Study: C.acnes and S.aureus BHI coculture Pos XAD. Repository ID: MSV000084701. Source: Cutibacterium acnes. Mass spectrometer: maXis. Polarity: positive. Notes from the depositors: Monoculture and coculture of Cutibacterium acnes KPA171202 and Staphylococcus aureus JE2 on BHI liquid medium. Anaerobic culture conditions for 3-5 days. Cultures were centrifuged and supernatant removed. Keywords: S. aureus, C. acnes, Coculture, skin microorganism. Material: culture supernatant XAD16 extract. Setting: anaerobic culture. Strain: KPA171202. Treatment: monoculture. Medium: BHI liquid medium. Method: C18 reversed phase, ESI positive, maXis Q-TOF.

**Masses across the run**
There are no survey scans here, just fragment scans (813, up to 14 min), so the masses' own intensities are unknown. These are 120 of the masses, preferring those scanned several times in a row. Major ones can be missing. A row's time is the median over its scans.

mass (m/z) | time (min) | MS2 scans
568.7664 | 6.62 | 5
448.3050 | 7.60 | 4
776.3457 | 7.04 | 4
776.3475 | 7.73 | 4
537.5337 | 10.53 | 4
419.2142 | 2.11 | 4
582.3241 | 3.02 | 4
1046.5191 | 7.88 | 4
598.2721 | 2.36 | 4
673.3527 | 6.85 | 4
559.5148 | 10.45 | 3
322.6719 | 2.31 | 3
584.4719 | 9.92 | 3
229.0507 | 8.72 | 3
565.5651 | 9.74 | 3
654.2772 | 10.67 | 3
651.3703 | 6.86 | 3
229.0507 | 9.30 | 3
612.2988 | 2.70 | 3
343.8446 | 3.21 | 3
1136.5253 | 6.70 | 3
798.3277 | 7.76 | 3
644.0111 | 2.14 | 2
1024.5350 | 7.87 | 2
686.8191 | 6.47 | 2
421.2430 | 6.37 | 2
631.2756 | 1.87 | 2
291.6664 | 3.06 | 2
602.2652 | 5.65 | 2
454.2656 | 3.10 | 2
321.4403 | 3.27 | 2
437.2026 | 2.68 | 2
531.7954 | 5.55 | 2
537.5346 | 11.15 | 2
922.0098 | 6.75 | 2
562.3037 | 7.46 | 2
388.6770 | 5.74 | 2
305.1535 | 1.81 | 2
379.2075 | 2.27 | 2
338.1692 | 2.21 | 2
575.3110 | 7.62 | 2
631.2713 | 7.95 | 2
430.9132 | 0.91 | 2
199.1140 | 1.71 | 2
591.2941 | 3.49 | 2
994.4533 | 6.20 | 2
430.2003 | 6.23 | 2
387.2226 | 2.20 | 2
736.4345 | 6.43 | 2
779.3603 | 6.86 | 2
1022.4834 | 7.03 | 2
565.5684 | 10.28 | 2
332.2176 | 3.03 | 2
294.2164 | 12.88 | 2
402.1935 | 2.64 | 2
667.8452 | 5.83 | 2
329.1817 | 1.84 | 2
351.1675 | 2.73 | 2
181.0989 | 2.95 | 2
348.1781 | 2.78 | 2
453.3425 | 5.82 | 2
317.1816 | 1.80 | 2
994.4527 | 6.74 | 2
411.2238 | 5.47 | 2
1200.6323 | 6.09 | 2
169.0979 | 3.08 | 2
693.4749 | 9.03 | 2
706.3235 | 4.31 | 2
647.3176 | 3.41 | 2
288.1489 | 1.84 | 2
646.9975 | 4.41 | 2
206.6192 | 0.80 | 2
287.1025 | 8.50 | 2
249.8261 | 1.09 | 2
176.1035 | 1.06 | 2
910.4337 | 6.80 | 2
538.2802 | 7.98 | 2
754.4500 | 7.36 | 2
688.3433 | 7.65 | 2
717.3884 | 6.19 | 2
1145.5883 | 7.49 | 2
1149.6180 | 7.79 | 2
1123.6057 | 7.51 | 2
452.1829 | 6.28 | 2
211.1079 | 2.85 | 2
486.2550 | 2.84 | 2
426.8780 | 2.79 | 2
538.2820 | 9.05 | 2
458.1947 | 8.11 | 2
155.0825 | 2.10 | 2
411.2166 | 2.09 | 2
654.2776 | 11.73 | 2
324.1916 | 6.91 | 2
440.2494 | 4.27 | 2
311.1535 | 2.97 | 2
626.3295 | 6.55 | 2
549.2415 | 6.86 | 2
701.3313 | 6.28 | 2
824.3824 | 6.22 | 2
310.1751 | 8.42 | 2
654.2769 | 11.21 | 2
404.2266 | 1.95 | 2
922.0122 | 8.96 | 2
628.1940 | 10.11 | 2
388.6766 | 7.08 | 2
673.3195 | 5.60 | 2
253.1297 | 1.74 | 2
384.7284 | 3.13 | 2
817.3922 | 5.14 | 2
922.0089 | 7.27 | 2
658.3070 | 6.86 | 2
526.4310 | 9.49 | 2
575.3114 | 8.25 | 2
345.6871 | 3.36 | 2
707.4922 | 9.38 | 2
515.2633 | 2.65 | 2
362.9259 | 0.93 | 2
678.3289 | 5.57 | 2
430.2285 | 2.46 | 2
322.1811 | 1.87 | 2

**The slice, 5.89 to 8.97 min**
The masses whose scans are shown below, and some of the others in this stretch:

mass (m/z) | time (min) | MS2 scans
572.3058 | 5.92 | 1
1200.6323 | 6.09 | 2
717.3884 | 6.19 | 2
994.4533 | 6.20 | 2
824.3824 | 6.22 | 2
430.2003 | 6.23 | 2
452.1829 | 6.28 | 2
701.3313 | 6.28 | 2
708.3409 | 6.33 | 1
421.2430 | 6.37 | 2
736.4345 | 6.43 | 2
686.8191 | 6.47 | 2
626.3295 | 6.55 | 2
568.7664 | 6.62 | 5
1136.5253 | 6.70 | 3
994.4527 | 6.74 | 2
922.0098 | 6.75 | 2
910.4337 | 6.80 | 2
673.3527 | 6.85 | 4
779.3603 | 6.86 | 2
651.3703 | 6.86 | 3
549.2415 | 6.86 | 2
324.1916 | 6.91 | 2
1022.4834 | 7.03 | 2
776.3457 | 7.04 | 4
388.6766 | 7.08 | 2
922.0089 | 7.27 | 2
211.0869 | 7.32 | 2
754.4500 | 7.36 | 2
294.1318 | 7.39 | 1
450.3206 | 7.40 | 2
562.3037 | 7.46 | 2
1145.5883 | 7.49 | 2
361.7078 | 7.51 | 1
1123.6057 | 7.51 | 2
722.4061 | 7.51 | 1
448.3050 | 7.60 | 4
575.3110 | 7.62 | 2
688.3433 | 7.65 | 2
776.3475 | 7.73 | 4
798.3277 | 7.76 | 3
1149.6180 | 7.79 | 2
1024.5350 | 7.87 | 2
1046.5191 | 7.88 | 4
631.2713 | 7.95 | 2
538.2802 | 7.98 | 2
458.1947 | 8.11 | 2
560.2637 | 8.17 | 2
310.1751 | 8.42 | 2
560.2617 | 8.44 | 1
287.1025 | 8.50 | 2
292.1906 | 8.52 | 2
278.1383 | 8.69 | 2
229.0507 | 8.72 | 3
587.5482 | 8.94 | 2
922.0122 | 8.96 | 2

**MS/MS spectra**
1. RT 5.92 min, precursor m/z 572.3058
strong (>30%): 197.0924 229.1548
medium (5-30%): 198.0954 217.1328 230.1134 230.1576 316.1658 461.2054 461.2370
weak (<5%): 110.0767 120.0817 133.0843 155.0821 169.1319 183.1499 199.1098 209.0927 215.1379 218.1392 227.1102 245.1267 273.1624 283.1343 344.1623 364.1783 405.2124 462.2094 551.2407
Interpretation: Assigned product ions: 461.2054 C22H29N4O7+, 316.1658 C17H22N3O3+, 229.1548 C11H21N2O3+, 197.0924 C9H13N2O3+. C29H42N5O7+; most likely C29H41N5O7 as [M+H]+. No structure assigned. (p = 0.95)

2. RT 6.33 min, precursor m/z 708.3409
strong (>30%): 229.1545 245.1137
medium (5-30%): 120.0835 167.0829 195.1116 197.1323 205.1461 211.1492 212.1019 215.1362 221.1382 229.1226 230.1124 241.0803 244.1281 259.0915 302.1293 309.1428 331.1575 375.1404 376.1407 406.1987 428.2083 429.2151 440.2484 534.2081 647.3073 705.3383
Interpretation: Peaks explained: 647.3073 C36H39N8O4+, 197.1323 C15H17+, 120.0835 C5H11FNO+. Best formula C38H42FN9O4 as [M+H]+; not identified further.

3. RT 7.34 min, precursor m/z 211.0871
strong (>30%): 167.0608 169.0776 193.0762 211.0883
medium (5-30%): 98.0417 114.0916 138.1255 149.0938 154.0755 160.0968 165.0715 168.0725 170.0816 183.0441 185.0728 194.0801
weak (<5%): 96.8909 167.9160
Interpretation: Mass differences fit C2H2O to 169.0776. Tentatively 1-acetyl beta carboline, CC(=O)c1nccc2c1[nH]c1ccccc12 (C13H10N2O, [M+H]+). This scan alone may not settle the call. (p = 0.68).
Candidates for C13H10N2O [M+H]+, with the chance of each: 1-acetyl beta carboline, CC(=O)c1nccc2c1[nH]c1ccccc12: 68% | 1-(3H-benzo[e]benzimidazol-2-yl)ethanone, CC(=O)c1nc2c(ccc3ccccc32)[nH]1: 4% | something else: 28%

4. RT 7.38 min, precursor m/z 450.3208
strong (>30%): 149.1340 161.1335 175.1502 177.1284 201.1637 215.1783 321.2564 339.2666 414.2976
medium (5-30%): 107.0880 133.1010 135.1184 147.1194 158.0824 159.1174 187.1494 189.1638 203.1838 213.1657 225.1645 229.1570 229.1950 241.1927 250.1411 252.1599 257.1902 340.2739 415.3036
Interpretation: Peaks explained: 201.1637 C15H21+, 161.1335 C12H17+. Composition C26H44NO5+; not identified further.

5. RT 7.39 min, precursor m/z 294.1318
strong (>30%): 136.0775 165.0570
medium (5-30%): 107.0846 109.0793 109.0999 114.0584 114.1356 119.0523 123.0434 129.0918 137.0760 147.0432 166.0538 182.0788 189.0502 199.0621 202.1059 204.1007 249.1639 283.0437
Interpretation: Composition C15H20NO5+; not identified further. This scan alone may not settle the call. Much of the strong signal is not assigned to this ion.

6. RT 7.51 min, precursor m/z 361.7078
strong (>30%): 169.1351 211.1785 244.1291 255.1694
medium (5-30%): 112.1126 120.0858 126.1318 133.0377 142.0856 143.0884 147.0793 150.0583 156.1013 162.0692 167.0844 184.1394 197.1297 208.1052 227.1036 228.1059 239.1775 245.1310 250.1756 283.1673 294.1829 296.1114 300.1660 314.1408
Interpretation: Low-mass fragments fit 112.1126 C7H14N+.

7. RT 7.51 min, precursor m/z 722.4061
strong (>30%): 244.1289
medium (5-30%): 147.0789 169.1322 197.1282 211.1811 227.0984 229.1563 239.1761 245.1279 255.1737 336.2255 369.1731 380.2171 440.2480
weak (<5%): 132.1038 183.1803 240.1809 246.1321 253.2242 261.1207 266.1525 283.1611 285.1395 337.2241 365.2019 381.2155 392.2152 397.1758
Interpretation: Fragment formulas: 239.1761 C13H23N2O2+, 229.1563 C11H21N2O3+. C34H56N7O10+; most likely C34H55N7O10 as [M+H]+. No structure assigned. (p = 0.78)

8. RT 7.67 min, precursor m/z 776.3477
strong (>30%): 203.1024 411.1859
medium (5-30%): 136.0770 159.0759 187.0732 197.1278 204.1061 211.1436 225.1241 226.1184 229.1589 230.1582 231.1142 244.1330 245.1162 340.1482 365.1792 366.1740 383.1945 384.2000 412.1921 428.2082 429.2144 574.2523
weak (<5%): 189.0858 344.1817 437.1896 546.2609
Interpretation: Fragments: 203.1024 C8H15N2O4+, 136.0770 C8H10NO+. C35H50N7O13+; most likely C35H49N7O13 as [M+H]+. No structure assigned. (p = 0.86) Class: Polypeptides.

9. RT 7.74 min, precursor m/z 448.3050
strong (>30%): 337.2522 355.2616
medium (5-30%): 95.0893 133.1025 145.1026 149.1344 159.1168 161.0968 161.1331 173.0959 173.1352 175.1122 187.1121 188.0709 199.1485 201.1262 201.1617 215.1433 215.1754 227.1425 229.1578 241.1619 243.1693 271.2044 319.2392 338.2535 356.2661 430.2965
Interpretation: Peaks explained: 337.2522 C24H33O+, 175.1122 C12H15O+. Composition C26H42NO5+; not identified further.

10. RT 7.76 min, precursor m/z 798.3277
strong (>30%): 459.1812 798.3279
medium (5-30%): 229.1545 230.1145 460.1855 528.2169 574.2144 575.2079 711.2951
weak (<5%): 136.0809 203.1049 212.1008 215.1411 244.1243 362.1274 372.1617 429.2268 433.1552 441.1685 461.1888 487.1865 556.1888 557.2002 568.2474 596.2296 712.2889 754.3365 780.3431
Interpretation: Comes out with scan 8, and the two masses fit one molecule, C35H49N7O13, as [M+H]+ there and [M+Na]+ here. So this ion is probably C35H49N7NaO13+.

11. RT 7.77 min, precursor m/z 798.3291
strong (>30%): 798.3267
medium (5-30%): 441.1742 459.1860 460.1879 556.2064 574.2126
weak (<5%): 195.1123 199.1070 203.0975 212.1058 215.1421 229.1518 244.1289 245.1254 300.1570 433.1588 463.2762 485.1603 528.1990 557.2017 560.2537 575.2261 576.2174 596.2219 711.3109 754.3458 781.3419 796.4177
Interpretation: Appears at about the same time as scan 8, and the two masses fit one molecule, C35H49N7O13, as [M+H]+ there and [M+Na]+ here. That would make the ion C35H49N7NaO13+.

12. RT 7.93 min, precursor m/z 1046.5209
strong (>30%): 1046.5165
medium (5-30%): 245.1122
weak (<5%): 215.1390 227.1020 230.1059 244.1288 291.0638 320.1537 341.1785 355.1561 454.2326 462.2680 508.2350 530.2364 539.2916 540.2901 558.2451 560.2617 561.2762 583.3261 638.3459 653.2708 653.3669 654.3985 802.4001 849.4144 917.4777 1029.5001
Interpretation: Mass differences fit NH3 to 1029.5001, C5H7NO3 to 917.4777.

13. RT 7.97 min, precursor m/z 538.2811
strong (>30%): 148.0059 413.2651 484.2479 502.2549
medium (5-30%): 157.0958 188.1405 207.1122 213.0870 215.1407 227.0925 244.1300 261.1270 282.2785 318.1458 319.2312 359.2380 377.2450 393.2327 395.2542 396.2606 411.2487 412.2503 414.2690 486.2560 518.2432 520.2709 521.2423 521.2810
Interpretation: Mass differences fit H2O to 520.2709. Fragments: 520.2709 C26H43NNaO6S+, 413.2651 C24H38NaO4+, 396.2606 C22H38NO3S+, 282.2785 C18H36NO+, 215.1407 C13H20NaO+, 148.0059 C4H6NO3S+. C26H45NNaO7S+; most likely C26H45NO7S as [M+Na]+. No structure assigned. (p = 0.79). Class: Steroids and steroid derivatives.
Candidates for C26H45NO7S [M+Na]+, with the chance of each: CC(CCC(=O)NCCS(=O)(=O)O)C1CCC2C3CC(O)C4CC(O)CCC4(C)C3CC(O)C12C: 7% | Taurocholic acid, CC(CCC(=O)NCCS(=O)(=O)O)C1CCC2C3C(O)CC4CC(O)CCC4(C)C3CC(O)C12C: 5% | CC(CCC(=O)NCCS(=O)(=O)O)C1CCC2C3C(O)CC4CC(O)CCC4(C)C3(O)CCC12C: 4% | CC(CCC(=O)NCCS(=O)(=O)O)C1CCC2C3C(O)CC4CC(O)CCC4(C)C3C(O)CC12C: 3% | something else: 81%

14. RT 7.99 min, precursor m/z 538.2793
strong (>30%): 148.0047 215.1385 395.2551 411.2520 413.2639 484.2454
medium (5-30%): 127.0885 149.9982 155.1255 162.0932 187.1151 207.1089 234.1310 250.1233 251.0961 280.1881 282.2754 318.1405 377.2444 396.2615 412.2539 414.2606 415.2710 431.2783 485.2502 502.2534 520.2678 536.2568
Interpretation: Assigned ions: 280.1881 C14H27NNaO3+, 187.1151 C10H19OS+, 149.9982 C5H5NNaOS+, 148.0047 C2H7NNaO3S+. [M+Na]+ of C26H45NO7S; probably Taurocholic acid, CC(CCC(=O)NCCS(=O)(=O)O)C1CCC2C3C(O)CC4CC(O)CCC4(C)C3CC(O)C12C or a near isomer. (p = 0.88).
Candidates for C26H45NO7S [M+Na]+, with the chance of each: Taurocholic acid, CC(CCC(=O)NCCS(=O)(=O)O)C1CCC2C3C(O)CC4CC(O)CCC4(C)C3CC(O)C12C: 20% | CC(CCC(=O)NCCS(=O)(=O)O)C1CCC2C3(O)CCC4CC(O)CCC4(C)C3CC(O)C12C: 6% | CC(CCC(=O)NCCS(=O)(=O)O)C1CCC2C3CC(O)C4CC(O)CCC4(C)C3CC(O)C12C: 5% | CC(CCC(=O)NCCS(=O)(=O)O)C1CCC2C3C(O)CC4CC(O)CCC4(C)C3(O)CCC12C: 4% | something else: 65%

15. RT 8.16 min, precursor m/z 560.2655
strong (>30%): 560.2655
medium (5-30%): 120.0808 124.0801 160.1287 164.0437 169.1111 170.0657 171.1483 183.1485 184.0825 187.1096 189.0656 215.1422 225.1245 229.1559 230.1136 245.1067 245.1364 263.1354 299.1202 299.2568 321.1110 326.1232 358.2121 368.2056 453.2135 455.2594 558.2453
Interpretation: Low-mass fragments fit 120.0808 C8H10N+.

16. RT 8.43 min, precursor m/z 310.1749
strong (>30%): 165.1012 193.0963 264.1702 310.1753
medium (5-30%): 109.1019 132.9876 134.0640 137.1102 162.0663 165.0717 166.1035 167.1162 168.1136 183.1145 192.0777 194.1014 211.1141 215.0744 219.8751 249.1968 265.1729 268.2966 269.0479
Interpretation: Mass differences fit CH2O2 to 264.1702. Best ion formula, uncertain: C15H24N3O4+. This spectrum alone may not be enough to confirm it. (p = 0.69)

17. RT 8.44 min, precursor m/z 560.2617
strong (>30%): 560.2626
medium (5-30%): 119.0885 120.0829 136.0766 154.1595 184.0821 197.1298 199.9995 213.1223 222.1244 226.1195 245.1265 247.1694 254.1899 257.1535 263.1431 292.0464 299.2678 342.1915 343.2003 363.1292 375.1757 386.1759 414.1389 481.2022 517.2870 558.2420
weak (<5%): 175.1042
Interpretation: Low-mass fragments fit 154.1595 C10H20N+, 136.0766 C8H10NO+.

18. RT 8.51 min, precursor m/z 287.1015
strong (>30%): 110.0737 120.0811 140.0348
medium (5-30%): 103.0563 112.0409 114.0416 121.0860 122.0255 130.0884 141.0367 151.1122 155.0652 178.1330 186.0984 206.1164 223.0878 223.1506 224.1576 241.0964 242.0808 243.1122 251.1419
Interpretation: Mass differences fit CH2O2 to 241.0964. Peaks explained: 241.0964 C14H13N2O2+, 223.0878 C14H11N2O+, 140.0348 C6H6NO3+, 120.0811 C8H10N+. C15H15N2O4+; most likely C15H14N2O4 as [M+H]+. No structure assigned. (p = 0.78)

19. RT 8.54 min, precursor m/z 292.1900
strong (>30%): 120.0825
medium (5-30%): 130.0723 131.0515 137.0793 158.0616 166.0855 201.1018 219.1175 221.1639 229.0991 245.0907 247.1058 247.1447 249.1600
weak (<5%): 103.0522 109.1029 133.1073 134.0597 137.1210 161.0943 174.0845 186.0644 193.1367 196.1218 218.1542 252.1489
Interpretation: Composition C17H26NO3+; not identified further. This scan alone may not settle the call. Much of the strong signal is not assigned to this ion.

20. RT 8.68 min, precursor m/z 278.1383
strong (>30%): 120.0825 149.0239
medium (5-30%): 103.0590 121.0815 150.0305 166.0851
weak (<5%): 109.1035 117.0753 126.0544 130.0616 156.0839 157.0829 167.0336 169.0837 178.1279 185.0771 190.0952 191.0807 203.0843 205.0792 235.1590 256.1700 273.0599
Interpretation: Best ion formula, uncertain: C15H20NO4+. This scan alone may not settle the call. (p = 0.86)

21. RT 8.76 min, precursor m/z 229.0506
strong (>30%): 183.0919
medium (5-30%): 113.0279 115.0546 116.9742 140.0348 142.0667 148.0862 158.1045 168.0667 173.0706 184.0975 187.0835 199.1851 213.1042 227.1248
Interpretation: Low-mass fragments fit 168.0667 C8H10NO3+, 115.0546 C9H7+.

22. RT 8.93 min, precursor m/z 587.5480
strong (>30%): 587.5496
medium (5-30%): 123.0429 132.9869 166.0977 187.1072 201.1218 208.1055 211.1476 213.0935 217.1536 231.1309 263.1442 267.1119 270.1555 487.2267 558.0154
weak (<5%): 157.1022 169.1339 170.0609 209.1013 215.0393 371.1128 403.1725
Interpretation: Best ion formula, uncertain: C36H72N2NaO2+. This ion alone may not settle the call.

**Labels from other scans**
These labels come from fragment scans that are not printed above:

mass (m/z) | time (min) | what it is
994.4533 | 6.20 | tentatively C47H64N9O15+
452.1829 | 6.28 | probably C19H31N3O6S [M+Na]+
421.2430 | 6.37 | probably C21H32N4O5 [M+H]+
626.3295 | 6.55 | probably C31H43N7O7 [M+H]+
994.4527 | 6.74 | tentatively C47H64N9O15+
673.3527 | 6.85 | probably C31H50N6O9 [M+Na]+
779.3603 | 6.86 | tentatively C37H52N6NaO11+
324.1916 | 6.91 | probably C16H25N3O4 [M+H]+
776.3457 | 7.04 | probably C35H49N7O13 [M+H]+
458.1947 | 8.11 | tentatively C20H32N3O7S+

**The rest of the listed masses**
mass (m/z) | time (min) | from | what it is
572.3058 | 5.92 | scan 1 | probably C29H41N5O7 [M+H]+
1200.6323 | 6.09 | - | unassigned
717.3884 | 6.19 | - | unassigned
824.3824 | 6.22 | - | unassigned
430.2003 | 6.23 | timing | probably [M+H]+ of the molecule that gives 452.1829 (C19H31N3O6S)
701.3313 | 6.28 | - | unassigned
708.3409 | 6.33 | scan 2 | probably C38H42FN9O4 [M+H]+
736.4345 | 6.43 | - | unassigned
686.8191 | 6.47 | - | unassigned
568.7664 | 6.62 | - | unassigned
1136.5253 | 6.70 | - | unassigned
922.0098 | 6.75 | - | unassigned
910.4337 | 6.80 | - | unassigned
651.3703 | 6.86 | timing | probably [M+H]+ of the molecule that gives 673.3527 (C31H50N6O9)
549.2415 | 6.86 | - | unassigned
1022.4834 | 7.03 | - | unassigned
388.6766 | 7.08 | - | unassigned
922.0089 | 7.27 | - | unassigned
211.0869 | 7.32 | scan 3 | tentatively 1-acetyl beta carboline, C13H10N2O [M+H]+
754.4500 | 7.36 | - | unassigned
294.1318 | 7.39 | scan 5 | probably C15H20NO5+ (the spectrum may be mixed)
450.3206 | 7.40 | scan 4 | probably C26H44NO5+
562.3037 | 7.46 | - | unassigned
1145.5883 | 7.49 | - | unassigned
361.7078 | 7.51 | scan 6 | unassigned
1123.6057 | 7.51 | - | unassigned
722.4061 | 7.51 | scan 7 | probably C34H55N7O10 [M+H]+
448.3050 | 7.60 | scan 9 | probably C26H42NO5+
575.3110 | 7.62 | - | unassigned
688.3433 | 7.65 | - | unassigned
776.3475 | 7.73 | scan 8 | probably C35H49N7O13 [M+H]+
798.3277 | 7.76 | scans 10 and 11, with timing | probably [M+Na]+ of the molecule that gives 776.3475 (C35H49N7O13)
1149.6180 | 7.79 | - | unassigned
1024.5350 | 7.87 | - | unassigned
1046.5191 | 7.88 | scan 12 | unassigned
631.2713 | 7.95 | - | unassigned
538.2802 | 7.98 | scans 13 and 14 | likely Taurocholic acid or an isomer, C26H45NO7S [M+Na]+
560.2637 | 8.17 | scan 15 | unassigned
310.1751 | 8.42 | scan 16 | tentatively C15H24N3O4+
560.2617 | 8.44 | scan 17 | unassigned
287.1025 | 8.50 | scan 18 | probably C15H14N2O4 [M+H]+
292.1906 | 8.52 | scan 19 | probably C17H26NO3+ (the spectrum may be mixed)
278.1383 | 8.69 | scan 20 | tentatively C15H20NO4+
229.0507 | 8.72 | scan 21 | unassigned
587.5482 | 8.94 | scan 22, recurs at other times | tentatively C36H72N2NaO2+ (perhaps background, or a peak's tail)
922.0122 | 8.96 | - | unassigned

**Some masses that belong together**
- At 6.28 min, 2 masses probably come from one molecule, C19H31N3O6S: 452.1829 [M+Na]+ and 430.2003 [M+H]+.
- At 6.85 min, 2 masses probably come from one molecule, C31H50N6O9: 673.3527 [M+Na]+ and 651.3703 [M+H]+.
- At 7.73 min, 2 masses probably come from one molecule, C35H49N7O13: 776.3475 [M+H]+ and 798.3277 [M+Na]+.